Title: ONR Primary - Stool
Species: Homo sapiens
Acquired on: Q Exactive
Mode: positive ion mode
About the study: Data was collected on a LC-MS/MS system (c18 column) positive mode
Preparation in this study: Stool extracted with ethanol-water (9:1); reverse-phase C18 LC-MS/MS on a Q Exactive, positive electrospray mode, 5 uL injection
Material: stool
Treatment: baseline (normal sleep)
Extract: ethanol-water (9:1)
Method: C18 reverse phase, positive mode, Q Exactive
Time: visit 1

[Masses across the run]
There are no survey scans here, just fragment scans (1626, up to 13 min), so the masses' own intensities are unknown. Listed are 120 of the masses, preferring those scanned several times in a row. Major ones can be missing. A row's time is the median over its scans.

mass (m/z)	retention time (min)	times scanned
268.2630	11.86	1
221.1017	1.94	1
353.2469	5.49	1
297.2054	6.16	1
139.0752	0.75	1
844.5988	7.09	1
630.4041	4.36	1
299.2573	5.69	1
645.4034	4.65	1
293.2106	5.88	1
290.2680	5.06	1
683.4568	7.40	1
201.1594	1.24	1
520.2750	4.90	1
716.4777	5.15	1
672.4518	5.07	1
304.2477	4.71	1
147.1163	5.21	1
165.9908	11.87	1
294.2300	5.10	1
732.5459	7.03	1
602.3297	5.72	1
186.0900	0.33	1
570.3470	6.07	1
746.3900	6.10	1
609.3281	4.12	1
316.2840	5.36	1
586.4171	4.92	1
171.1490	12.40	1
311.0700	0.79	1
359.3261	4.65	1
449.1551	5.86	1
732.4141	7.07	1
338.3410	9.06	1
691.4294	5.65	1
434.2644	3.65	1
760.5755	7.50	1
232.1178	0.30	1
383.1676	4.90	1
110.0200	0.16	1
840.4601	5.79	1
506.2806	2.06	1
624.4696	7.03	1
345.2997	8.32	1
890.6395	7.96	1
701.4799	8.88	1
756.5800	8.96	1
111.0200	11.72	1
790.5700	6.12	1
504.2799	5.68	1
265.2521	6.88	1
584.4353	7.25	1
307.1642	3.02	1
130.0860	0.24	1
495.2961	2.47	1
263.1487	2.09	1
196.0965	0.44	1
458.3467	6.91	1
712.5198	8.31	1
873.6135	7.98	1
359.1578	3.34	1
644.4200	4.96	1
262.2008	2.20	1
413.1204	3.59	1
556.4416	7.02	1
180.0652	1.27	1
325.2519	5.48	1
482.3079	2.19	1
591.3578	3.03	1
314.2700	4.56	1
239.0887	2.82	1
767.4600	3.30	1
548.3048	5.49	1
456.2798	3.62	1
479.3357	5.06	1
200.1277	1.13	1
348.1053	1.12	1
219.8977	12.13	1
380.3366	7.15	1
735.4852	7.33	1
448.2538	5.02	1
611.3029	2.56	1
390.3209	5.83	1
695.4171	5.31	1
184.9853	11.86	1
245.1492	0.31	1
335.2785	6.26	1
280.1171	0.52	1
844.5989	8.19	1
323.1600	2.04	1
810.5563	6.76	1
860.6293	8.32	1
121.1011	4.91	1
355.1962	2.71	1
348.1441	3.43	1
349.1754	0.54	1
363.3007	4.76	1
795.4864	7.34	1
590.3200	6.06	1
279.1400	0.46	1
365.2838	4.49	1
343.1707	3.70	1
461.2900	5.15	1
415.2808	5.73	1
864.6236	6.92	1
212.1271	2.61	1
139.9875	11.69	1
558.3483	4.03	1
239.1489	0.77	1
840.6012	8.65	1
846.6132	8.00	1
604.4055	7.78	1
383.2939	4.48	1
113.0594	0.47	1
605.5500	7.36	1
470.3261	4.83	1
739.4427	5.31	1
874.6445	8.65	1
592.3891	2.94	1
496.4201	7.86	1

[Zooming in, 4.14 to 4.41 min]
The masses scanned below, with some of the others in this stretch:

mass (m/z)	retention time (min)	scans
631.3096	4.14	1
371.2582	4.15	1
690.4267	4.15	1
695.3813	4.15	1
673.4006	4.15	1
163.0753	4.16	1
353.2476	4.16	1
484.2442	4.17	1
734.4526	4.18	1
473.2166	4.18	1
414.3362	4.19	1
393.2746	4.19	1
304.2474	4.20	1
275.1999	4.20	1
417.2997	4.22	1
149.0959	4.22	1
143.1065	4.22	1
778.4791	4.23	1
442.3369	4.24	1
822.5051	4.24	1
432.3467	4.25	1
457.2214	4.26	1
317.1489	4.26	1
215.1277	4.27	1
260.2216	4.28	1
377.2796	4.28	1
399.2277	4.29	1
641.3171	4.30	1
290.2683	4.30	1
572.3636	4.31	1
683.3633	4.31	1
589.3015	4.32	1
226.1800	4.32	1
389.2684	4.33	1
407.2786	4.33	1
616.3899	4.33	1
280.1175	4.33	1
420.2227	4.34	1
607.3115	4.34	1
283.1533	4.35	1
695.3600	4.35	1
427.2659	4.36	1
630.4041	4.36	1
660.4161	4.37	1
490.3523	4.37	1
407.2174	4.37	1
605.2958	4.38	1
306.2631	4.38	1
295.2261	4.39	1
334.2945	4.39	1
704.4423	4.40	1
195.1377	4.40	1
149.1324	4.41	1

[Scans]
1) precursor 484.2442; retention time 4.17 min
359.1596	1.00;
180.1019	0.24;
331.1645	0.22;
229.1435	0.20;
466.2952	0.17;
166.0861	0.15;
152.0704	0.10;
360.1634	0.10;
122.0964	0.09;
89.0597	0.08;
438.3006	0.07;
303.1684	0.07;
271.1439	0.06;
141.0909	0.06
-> C26H34N3O6+; most likely C26H33N3O6 as [M+H]+. No structure assigned.
Assigned peaks: 359.1596 = C19H23N2O5+; 331.1645 = C18H23N2O4+; 271.1439 = C16H19N2O2+; 229.1435 = C12H21O4+; 180.1019 = C10H14NO2+; 166.0861 = C9H12NO2+; 152.0704 = C8H10NO2+; 141.0909 = C8H13O2+; 122.0964 = C8H12N+

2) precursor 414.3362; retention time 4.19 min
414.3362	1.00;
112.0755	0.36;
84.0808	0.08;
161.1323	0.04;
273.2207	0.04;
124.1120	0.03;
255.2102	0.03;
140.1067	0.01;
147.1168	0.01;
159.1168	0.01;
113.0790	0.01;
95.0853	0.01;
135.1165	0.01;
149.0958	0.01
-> Ion formula C27H44NO2+; adduct and structure open.
Assigned peaks: 414.3362 = C27H44NO2+ precursor; 273.2207 = C19H29O+; 255.2102 = C19H27+; 161.1323 = C12H17+; 124.1120 = C8H14N+; 112.0755 = C6H10NO+; 84.0808 = C5H10N+

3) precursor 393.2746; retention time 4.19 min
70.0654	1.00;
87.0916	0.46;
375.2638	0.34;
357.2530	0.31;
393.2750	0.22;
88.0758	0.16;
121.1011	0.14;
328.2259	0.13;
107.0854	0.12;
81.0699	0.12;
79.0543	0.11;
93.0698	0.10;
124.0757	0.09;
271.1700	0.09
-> C22H37N2O4+; most likely C22H36N2O4 as [M+H]+. No structure assigned.
Assigned peaks: 393.2750 = C22H37N2O4+ precursor; 375.2638 = C22H35N2O3+; 357.2530 = C22H33N2O2+; 328.2259 = C21H30NO2+; 124.0757 = C7H10NO+; 121.1011 = C9H13+; 107.0854 = C8H11+; 93.0698 = C7H9+; 88.0758 = C4H10NO+; 87.0916 = C4H11N2+; 81.0699 = C6H9+; 79.0543 = C6H7+; 70.0654 = C4H8N+

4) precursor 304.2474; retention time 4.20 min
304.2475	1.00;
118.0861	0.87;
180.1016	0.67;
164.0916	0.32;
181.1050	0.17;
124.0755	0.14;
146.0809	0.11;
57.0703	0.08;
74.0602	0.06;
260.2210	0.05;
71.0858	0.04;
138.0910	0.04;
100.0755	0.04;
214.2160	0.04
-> C16H34NO4+; most likely C16H34NO4 as [M]+. No structure assigned. Class: Carboxylic acids and derivatives.
Assigned peaks: 304.2475 = C16H34NO4+ precursor; 260.2210 = C14H30NO3+; 214.2160 = C13H28NO+; 164.0916 = C6H14NO4+; 146.0809 = C6H12NO3+; 138.0910 = C8H12NO+; 124.0755 = C7H10NO+; 118.0861 = C5H12NO2+; 100.0755 = C5H10NO+; 74.0602 = C3H8NO+; 71.0858 = C5H11+; 57.0703 = C4H9+
Candidates for C16H34NO4 [M]+, with the chance of each: CCCCCCCCCC[N+](CCO)(CCO)CC(=O)O (in silico): 0.21; other: 0.79

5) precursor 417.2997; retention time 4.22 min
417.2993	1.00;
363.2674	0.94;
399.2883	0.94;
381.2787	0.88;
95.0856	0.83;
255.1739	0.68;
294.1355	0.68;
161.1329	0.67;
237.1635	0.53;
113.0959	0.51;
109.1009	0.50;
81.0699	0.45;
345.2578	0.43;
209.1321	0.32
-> Tentative composition C26H41O4+.
Assigned peaks: 417.2993 = C26H41O4+ precursor; 399.2883 = C26H39O3+; 381.2787 = C26H37O2+; 363.2674 = C26H35O+; 345.2578 = C26H33+; 255.1739 = C18H23O+; 209.1321 = C16H17+; 161.1329 = C12H17+; 113.0959 = C7H13O+; 109.1009 = C8H13+; 95.0856 = C7H11+; 81.0699 = C6H9+
Candidates for C26H40O4 [M+H]+, with the chance of each: 1alpha,25-Dihydroxy-16-ene-19-nor-24-oxovitamin D3, CC(CCC(=O)C(C)(C)O)C1=CCC2C(=CC=C3CC(O)CC(O)C3)CCCC12C: 0.05; C=C1C(=CC=C2CCCC3(C)C2CCC3C(C)CCC(O)C2CO2)CC(O)CC1O: 0.05; CC=C1C(=O)C2C(CCC3(C)C(C(C)CCC(=O)O)CCC23)C2(C)CCC(O)CC12: 0.03; other: 0.87

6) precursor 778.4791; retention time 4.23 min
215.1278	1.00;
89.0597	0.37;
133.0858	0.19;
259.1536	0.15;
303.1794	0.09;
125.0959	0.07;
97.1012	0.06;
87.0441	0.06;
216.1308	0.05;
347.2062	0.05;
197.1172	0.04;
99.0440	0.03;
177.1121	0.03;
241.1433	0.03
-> C35H72NO17+; most likely C35H68O17 as [M+NH4]+. No structure assigned.
Assigned peaks: 347.2062 = C17H31O7+; 303.1794 = C15H27O6+; 259.1536 = C13H23O5+; 215.1278 = C11H19O4+; 125.0959 = C8H13O+; 97.1012 = C7H13+; 89.0597 = C4H9O2+; 87.0441 = C4H7O2+
Candidates for C35H68O17 [M+NH4]+, with the chance of each: O=C(O)CCCCCCCC(=O)OCCOCCOCCOCCOCCOCCOCCOCCOCCOCCOCCOCCOCCO (in silico): 0.22; other: 0.78

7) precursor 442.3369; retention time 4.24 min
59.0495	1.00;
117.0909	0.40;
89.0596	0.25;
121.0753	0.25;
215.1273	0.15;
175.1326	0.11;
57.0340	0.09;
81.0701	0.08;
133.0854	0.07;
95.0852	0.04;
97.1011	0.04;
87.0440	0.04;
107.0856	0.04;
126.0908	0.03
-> C21H44O8, seen as [M+NH4]+; assigned to PPG (7), CC(O)COC(C)COC(C)COC(C)COC(C)COC(C)COC(C)CO. Class: Organooxygen compounds.
Assigned peaks: 215.1273 = C11H19O4+; 175.1326 = C9H19O3+; 117.0909 = C6H13O2+; 97.1011 = C7H13+; 95.0852 = C7H11+; 89.0596 = C4H9O2+ (piece *COC(C)CO); 81.0701 = C6H9+; 59.0495 = C3H7O+; 57.0340 = C3H5O+
Candidates for C21H44O8 [M+NH4]+, with the chance of each: PPG (7), CC(O)COC(C)COC(C)COC(C)COC(C)COC(C)COC(C)CO: 0.93; other: 0.07

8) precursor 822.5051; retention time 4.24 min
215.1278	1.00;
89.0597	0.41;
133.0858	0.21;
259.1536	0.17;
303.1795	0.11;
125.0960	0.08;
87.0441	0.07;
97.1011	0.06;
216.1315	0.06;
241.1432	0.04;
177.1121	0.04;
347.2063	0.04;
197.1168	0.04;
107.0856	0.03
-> C37H76NO18+; most likely C37H72O18 as [M+NH4]+. No structure assigned.
Assigned peaks: 303.1795 = C15H27O6+; 259.1536 = C13H23O5+; 241.1432 = C13H21O4+; 215.1278 = C11H19O4+; 125.0960 = C8H13O+; 97.1011 = C7H13+; 89.0597 = C4H9O2+; 87.0441 = C4H7O2+
Candidates for C37H72O18 [M+NH4]+, with the chance of each: O=C(O)CCCCCCCC(=O)OCCOCCOCCOCCOCCOCCOCCOCCOCCOCCOCCOCCOCCOCCO (in silico): 0.17; other: 0.83

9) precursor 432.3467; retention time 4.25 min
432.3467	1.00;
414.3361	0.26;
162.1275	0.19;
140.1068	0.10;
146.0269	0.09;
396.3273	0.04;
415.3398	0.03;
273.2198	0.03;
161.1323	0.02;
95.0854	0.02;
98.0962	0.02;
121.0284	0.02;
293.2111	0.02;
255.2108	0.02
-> C27H46NO3+; most likely C27H45NO3 as [M+H]+. No structure assigned. Class: Steroids and steroid derivatives.
Assigned peaks: 432.3467 = C27H46NO3+ precursor; 414.3361 = C27H44NO2+; 293.2111 = C18H29O3+; 255.2108 = C19H27+; 162.1275 = C11H16N+; 161.1323 = C12H17+; 140.1068 = C8H14NO+; 121.0284 = C7H5O2+; 98.0962 = C6H12N+; 95.0854 = C7H11+

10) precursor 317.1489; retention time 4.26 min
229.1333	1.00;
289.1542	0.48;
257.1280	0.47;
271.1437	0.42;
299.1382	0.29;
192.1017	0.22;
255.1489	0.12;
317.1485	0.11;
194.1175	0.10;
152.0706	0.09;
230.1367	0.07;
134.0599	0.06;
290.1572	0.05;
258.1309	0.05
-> C17H21N2O4+; most likely C17H20N2O4 as [M+H]+. No structure assigned.
Assigned peaks: 317.1485 = C17H21N2O4+ precursor; 299.1382 = C17H19N2O3+; 289.1542 = C16H21N2O3+; 271.1437 = C16H19N2O2+; 257.1280 = C15H17N2O2+; 255.1489 = C16H19N2O+; 229.1333 = C14H17N2O+; 194.1175 = C11H16NO2+; 192.1017 = C11H14NO2+; 152.0706 = C8H10NO2+; 134.0599 = C8H8NO+
Candidates for C17H20N2O4 [M+H]+, with the chance of each: CCC1=C(C)C(=O)NC1=Cc1[nH]c(C=O)c(CCC(=O)O)c1C (in silico): 0.11; CCC1=C(C)C(=Cc2[nH]c(C=O)c(CCC(=O)O)c2C)NC1=O (in silico): 0.05; other: 0.84

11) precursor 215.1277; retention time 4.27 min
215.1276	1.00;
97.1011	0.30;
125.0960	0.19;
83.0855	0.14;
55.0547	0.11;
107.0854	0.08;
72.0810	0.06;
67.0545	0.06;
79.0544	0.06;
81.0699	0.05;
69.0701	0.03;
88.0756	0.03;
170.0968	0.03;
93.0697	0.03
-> Ion formula C11H19O4+; adduct and structure open.
Assigned peaks: 215.1276 = C11H19O4+ precursor; 125.0960 = C8H13O+; 107.0854 = C8H11+; 97.1011 = C7H13+; 93.0697 = C7H9+; 83.0855 = C6H11+; 81.0699 = C6H9+; 79.0544 = C6H7+; 69.0701 = C5H9+; 67.0545 = C5H7+; 55.0547 = C4H7+

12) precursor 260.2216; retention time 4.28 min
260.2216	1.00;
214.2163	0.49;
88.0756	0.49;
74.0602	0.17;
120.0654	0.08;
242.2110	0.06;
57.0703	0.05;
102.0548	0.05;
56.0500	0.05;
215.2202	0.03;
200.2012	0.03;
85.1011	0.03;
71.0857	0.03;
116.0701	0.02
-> C14H30NO3+; most likely C14H29NO3 as [M+H]+. No structure assigned.
Assigned peaks: 260.2216 = C14H30NO3+ precursor; 242.2110 = C14H28NO2+; 214.2163 = C13H28NO+; 200.2012 = C12H26NO+; 120.0654 = C4H10NO3+; 102.0548 = C4H8NO2+; 88.0756 = C4H10NO+; 85.1011 = C6H13+; 74.0602 = C3H8NO+; 71.0857 = C5H11+; 57.0703 = C4H9+; 56.0500 = C3H6N+
Candidates for C14H29NO3 [M+H]+, with the chance of each: CCCCCCCCCCN(CCO)CC(=O)O (in silico): 0.07; CCCCCCCCCCNC(C(=O)O)C(C)O: 0.04; other: 0.89

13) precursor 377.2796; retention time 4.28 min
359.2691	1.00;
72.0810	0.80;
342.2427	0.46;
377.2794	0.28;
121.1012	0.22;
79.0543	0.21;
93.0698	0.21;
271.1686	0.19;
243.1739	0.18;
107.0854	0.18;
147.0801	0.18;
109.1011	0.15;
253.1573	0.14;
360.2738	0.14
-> C22H37N2O3+; most likely C22H36N2O3 as [M+H]+. No structure assigned.
Assigned peaks: 377.2794 = C22H37N2O3+ precursor; 359.2691 = C22H35N2O2+; 342.2427 = C22H32NO2+; 243.1739 = C17H23O+; 147.0801 = C10H11O+; 121.1012 = C9H13+; 109.1011 = C8H13+; 107.0854 = C8H11+; 93.0698 = C7H9+; 79.0543 = C6H7+; 72.0810 = C4H10N+

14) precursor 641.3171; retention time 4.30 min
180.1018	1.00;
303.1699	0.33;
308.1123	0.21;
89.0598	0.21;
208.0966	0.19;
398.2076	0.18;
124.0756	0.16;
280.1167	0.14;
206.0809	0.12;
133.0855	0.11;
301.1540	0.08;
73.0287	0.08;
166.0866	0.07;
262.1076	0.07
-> Formula candidates: C33H45N4O9+ 0.12. Fragments with one fitting formula: 166.0866 C9H12NO2+, 124.0756 C7H10NO+, 89.0598 C4H9O2+, 73.0287 C3H5O2+. Often a marker: 89.0598 (polyethylene glycol unit); isomers are possible.

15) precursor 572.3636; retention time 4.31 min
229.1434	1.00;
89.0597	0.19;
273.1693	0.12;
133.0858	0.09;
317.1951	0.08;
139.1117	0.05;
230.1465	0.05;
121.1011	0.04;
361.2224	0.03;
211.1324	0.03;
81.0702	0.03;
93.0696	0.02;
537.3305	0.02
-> [M+NH4]+ of C26H50O12; best candidate, uncertain: O=C(CCCCCCCCC(=O)OCCOCCOCCOCCO)OCCOCCOCCOCCO.
Assigned peaks: 273.1693 = C14H25O5+; 229.1434 = C12H21O4+; 139.1117 = C9H15O+; 121.1011 = C9H13+; 89.0597 = C4H9O2+
Candidates for C26H50O12 [M+NH4]+, with the chance of each: O=C(CCCCCCCCC(=O)OCCOCCOCCOCCO)OCCOCCOCCOCCO: 0.67; other: 0.33

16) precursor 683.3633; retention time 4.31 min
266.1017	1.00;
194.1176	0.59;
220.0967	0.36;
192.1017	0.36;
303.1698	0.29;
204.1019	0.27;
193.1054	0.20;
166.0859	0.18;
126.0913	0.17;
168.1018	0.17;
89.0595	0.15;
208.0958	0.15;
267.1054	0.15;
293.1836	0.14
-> Fragments with one fitting formula: 126.0913 C7H12NO+, 89.0595 C4H9O2+. Often a marker: 89.0595 (polyethylene glycol unit); isomers are possible.

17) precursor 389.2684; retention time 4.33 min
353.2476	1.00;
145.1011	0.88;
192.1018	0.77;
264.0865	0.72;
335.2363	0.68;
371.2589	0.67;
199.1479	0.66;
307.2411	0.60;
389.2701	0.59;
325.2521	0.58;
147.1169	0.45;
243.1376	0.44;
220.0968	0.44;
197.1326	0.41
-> Ion formula C24H37O4+; adduct and structure open.
Assigned peaks: 389.2701 = C24H37O4+ precursor; 371.2589 = C24H35O3+; 353.2476 = C24H33O2+; 335.2363 = C24H31O+; 325.2521 = C23H33O+; 307.2411 = C23H31+; 243.1376 = C16H19O2+; 199.1479 = C15H19+; 197.1326 = C15H17+; 147.1169 = C11H15+; 145.1011 = C11H13+

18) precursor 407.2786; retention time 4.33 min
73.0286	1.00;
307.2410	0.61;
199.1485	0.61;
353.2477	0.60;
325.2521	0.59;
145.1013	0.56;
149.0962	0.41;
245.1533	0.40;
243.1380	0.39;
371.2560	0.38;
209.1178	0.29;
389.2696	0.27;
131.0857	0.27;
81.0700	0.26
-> Likely 3-alpha-7-beta-12-keto, CC(CCC(=O)O)C1CCC2C3C(O)CC4CC(O)CCC4(C)C3CC(=O)C12C (C24H38O5, [M+H]+).
Assigned peaks: 389.2696 = C24H37O4+; 353.2477 = C24H33O2+; 325.2521 = C23H33O+; 307.2410 = C23H31+; 245.1533 = C16H21O2+; 209.1178 = C12H17O3+; 199.1485 = C15H19+; 149.0962 = C10H13O+; 145.1013 = C11H13+; 131.0857 = C10H11+; 81.0700 = C6H9+; 73.0286 = C3H5O2+
Candidates for C24H38O5 [M+H]+, with the chance of each: 3-alpha-7-beta-12-keto, CC(CCC(=O)O)C1CCC2C3C(O)CC4CC(O)CCC4(C)C3CC(=O)C12C: 0.78; 3alpha,12beta-Dihydroxy-11-oxo-5beta-cholan-24-oic Acid, CC(CCC(=O)O)C1CCC2C3CCC4CC(O)CCC4(C)C3C(=O)C(O)C12C: 0.05; CC(CCC(=O)O)C1CC(=O)C2C3CCC4CC(O)CCC4(C)C3CC(O)C12C: 0.04; 3alpha,9alpha-Dihydroxy-11-oxo-5beta-cholan-24-oic Acid, CC(CCC(=O)O)C1CCC2C3CCC4CC(O)CCC4(C)C3(O)C(=O)CC12C: 0.04; other: 0.09

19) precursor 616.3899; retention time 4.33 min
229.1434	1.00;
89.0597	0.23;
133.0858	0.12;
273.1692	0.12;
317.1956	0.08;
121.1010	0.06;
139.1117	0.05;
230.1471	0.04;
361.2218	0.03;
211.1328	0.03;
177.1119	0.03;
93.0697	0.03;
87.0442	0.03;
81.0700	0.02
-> C28H58NO13+; most likely C28H54O13 as [M+NH4]+. No structure assigned.
Assigned peaks: 317.1956 = C16H29O6+; 273.1692 = C14H25O5+; 229.1434 = C12H21O4+; 139.1117 = C9H15O+; 121.1010 = C9H13+; 89.0597 = C4H9O2+
Candidates for C28H54O13 [M+NH4]+, with the chance of each: O=C(CCCCCCCCC(=O)OCCOCCOCCOCCOCCO)OCCOCCOCCOCCO (in silico): 0.09; O=C(O)CCCCCCCCC(=O)OCCOCCOCCOCCOCCOCCOCCOCCOCCO (in silico): 0.07; other: 0.84

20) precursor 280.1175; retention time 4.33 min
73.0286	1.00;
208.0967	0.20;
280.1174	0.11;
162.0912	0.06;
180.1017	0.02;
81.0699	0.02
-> Tentative composition C14H18NO5+.
Assigned peaks: 280.1174 = C14H18NO5+ precursor; 208.0967 = C11H14NO3+; 162.0912 = C10H12NO+; 73.0286 = C3H5O2+

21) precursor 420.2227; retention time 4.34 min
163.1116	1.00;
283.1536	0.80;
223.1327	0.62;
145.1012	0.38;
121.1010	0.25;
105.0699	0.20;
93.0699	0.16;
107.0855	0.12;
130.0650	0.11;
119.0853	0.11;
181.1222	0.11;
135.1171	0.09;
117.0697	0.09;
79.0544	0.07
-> C19H34NO9+; most likely C19H30O9 as [M+NH4]+. No structure assigned.
Assigned peaks: 283.1536 = C15H23O5+; 223.1327 = C13H19O3+; 181.1222 = C11H17O2+; 163.1116 = C11H15O+; 145.1012 = C11H13+; 135.1171 = C10H15+; 121.1010 = C9H13+; 119.0853 = C9H11+; 117.0697 = C9H9+; 107.0855 = C8H11+; 105.0699 = C8H9+; 93.0699 = C7H9+; 79.0544 = C6H7+
Candidates for C19H30O9 [M+NH4]+, with the chance of each: CC(=O)OCC(OC(C)=O)C(OC(C)=O)C1OC(C)(C)CC(OC(C)=O)C1C: 0.07; CCC(OC(C)=O)C(C)C1OC(OC(C)=O)(C(=O)OC)CC(OC(C)=O)C1C: 0.03; other: 0.90

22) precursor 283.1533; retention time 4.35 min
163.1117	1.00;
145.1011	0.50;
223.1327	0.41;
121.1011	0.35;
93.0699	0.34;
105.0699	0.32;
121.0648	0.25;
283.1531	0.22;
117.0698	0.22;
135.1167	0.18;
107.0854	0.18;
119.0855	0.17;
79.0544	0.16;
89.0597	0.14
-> C15H23O5+; most likely C15H22O5 as [M+H]+. No structure assigned.
Assigned peaks: 283.1531 = C15H23O5+ precursor; 223.1327 = C13H19O3+; 163.1117 = C11H15O+; 145.1011 = C11H13+; 135.1167 = C10H15+; 121.1011 = C9H13+; 121.0648 = C8H9O+; 119.0855 = C9H11+; 117.0698 = C9H9+; 107.0854 = C8H11+; 105.0699 = C8H9+; 93.0699 = C7H9+; 89.0597 = C4H9O2+; 79.0544 = C6H7+

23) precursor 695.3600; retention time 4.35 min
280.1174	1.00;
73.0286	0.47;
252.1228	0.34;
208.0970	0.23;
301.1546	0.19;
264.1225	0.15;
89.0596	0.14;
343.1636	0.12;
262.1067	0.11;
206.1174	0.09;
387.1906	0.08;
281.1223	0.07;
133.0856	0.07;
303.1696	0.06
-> Fragments with one fitting formula: 89.0596 C4H9O2+, 73.0286 C3H5O2+.

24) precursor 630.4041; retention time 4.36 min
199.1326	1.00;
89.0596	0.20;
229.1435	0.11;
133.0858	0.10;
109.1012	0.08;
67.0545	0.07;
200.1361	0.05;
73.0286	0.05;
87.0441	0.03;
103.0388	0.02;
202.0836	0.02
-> Tentative composition C29H60NO13+.
Assigned peaks: 229.1435 = C12H21O4+; 199.1326 = C11H19O3+; 109.1012 = C8H13+; 89.0596 = C4H9O2+; 73.0286 = C3H5O2+; 67.0545 = C5H7+

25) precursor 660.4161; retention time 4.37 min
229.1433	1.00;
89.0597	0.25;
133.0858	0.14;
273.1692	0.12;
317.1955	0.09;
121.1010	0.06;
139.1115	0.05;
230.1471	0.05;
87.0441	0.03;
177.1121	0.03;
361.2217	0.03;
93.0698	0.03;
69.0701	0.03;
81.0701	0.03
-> C30H62NO14+; most likely C30H58O14 as [M+NH4]+. No structure assigned.
Assigned peaks: 317.1955 = C16H29O6+; 273.1692 = C14H25O5+; 229.1433 = C12H21O4+; 139.1115 = C9H15O+; 121.1010 = C9H13+; 89.0597 = C4H9O2+
Candidates for C30H58O14 [M+NH4]+, with the chance of each: O=C(CCCCCCCCC(=O)OCCOCCOCCOCCOCCO)OCCOCCOCCOCCOCCO (in silico): 0.11; O=C(O)CCCCCCCCC(=O)OCCOCCOCCOCCOCCOCCOCCOCCOCCOCCO (in silico): 0.05; other: 0.84

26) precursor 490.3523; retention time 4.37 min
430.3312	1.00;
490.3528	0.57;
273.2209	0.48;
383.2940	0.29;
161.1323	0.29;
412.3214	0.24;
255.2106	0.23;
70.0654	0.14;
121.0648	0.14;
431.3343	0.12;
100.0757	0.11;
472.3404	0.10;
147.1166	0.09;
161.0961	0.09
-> Ion formula C29H48NO5+; adduct and structure open.
Assigned peaks: 490.3528 = C29H48NO5+ precursor; 472.3404 = C29H46NO4+; 430.3312 = C27H44NO3+; 412.3214 = C27H42NO2+; 383.2940 = C26H39O2+; 273.2209 = C19H29O+; 255.2106 = C19H27+; 161.1323 = C12H17+; 161.0961 = C11H13O+; 147.1166 = C11H15+; 121.0648 = C8H9O+; 100.0757 = C5H10NO+; 70.0654 = C4H8N+

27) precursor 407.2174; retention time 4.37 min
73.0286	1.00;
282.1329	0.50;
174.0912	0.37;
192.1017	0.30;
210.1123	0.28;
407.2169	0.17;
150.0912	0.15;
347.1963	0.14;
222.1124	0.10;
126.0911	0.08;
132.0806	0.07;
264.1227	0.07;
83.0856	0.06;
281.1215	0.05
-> Tentative composition C21H31N2O6+.
Assigned peaks: 407.2169 = C21H31N2O6+ precursor; 347.1963 = C19H27N2O4+; 282.1329 = C14H20NO5+; 264.1227 = C14H18NO4+; 222.1124 = C12H16NO3+; 210.1123 = C11H16NO3+; 192.1017 = C11H14NO2+; 174.0912 = C11H12NO+; 150.0912 = C9H12NO+; 132.0806 = C9H10N+; 126.0911 = C7H12NO+; 83.0856 = C6H11+; 73.0286 = C3H5O2+

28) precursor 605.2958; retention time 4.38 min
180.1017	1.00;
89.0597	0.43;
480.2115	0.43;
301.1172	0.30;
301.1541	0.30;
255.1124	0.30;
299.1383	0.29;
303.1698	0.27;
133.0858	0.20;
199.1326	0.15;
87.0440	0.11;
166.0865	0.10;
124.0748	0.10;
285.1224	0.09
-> C33H41N4O7+; most likely C33H40N4O7 as [M+H]+. No structure assigned. Class: Tetrapyrroles and derivatives.
Assigned peaks: 480.2115 = C26H30N3O6+; 303.1698 = C17H23N2O3+; 301.1541 = C17H21N2O3+; 301.1172 = C16H17N2O4+; 299.1383 = C17H19N2O3+; 285.1224 = C16H17N2O3+; 255.1124 = C15H15N2O2+; 199.1326 = C11H19O3+; 180.1017 = C10H14NO2+; 166.0865 = C9H12NO2+; 124.0748 = C7H10NO+; 87.0440 = C4H7O2+

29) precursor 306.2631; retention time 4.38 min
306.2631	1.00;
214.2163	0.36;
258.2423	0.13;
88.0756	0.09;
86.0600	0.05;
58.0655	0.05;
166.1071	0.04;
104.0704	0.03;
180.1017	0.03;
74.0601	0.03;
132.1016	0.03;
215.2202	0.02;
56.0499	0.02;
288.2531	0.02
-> Tentative composition C16H36NO4+.
Assigned peaks: 306.2631 = C16H36NO4+ precursor; 288.2531 = C16H34NO3+; 258.2423 = C15H32NO2+; 214.2163 = C13H28NO+; 166.1071 = C6H16NO4+; 132.1016 = C6H14NO2+; 104.0704 = C4H10NO2+; 88.0756 = C4H10NO+; 86.0600 = C4H8NO+; 74.0601 = C3H8NO+; 58.0655 = C3H8N+; 56.0499 = C3H6N+

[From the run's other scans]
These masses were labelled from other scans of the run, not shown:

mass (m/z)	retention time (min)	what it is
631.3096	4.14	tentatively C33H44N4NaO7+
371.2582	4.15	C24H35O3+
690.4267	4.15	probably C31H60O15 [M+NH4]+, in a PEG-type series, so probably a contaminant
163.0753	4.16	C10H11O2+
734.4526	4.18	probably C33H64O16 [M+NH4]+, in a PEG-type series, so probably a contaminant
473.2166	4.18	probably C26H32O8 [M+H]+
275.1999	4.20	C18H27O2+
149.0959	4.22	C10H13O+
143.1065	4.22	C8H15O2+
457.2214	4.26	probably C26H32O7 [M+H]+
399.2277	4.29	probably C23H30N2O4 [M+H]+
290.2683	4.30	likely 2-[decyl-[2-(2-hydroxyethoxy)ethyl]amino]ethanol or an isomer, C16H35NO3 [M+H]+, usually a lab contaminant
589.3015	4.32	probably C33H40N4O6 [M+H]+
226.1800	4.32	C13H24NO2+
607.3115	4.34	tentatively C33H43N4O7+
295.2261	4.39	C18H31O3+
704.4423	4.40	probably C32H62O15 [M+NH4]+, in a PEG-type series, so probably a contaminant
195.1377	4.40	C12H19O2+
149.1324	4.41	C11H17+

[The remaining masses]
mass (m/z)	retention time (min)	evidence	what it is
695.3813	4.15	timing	probably [M+Na]+ of the molecule that gives 690.4267 (C31H60O15), in a PEG-type series, so probably a contaminant
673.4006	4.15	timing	probably [M+H]+ of the molecule that gives 690.4267 (C31H60O15), in a PEG-type series, so probably a contaminant
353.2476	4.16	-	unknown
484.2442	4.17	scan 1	probably C26H33N3O6 [M+H]+
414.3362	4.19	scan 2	C27H44NO2+
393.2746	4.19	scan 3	probably C22H36N2O4 [M+H]+
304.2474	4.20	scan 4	probably C16H34NO4 [M]+
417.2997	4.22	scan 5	tentatively C26H41O4+
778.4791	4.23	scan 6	probably C35H68O17 [M+NH4]+, in a PEG-type series, so probably a contaminant
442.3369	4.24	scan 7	PPG (7), C21H44O8 [M+NH4]+, usually a lab contaminant
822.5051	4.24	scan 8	probably C37H72O18 [M+NH4]+, in a PEG-type series, so probably a contaminant
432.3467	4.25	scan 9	probably C27H45NO3 [M+H]+
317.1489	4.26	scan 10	probably C17H20N2O4 [M+H]+
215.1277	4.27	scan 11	C11H19O4+
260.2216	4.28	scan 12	probably C14H29NO3 [M+H]+
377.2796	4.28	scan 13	probably C22H36N2O3 [M+H]+
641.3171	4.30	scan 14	unknown
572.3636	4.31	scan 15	tentatively O=C(CCCCCCCCC(=O)OCCOCCOCCOCCO)OCCOCCOCCOCCO, C26H50O12 [M+NH4]+, usually a lab contaminant
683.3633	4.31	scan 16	unknown
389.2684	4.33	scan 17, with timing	probably [M+H-H2O]+ of the molecule that gives 407.2786 (likely 3-alpha-7-beta-12-keto)
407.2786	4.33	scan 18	likely 3-alpha-7-beta-12-keto, C24H38O5 [M+H]+
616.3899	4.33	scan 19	probably C28H54O13 [M+NH4]+, in a PEG-type series, so probably a contaminant
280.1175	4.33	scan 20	tentatively C14H18NO5+
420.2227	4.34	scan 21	probably C19H30O9 [M+NH4]+
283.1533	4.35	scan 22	probably C15H22O5 [M+H]+
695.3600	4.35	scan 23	unknown
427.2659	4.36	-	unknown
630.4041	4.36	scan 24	tentatively C29H60NO13+
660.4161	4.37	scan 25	probably C30H58O14 [M+NH4]+, in a PEG-type series, so probably a contaminant
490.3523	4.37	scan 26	C29H48NO5+
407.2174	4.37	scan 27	tentatively C21H31N2O6+
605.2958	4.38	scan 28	probably C33H40N4O7 [M+H]+
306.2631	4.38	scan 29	tentatively C16H36NO4+
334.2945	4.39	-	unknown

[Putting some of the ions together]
- At 4.15 min, 3 masses probably come from one molecule, C31H60O15, in a PEG-type series, so probably a contaminant: 690.4267 [M+NH4]+, 673.4006 [M+H]+ and 695.3813 [M+Na]+.
- At 4.33 min, 2 masses probably come from one molecule, likely 3-alpha-7-beta-12-keto (C24H38O5): 407.2786 [M+H]+ and 389.2684 [M+H-H2O]+.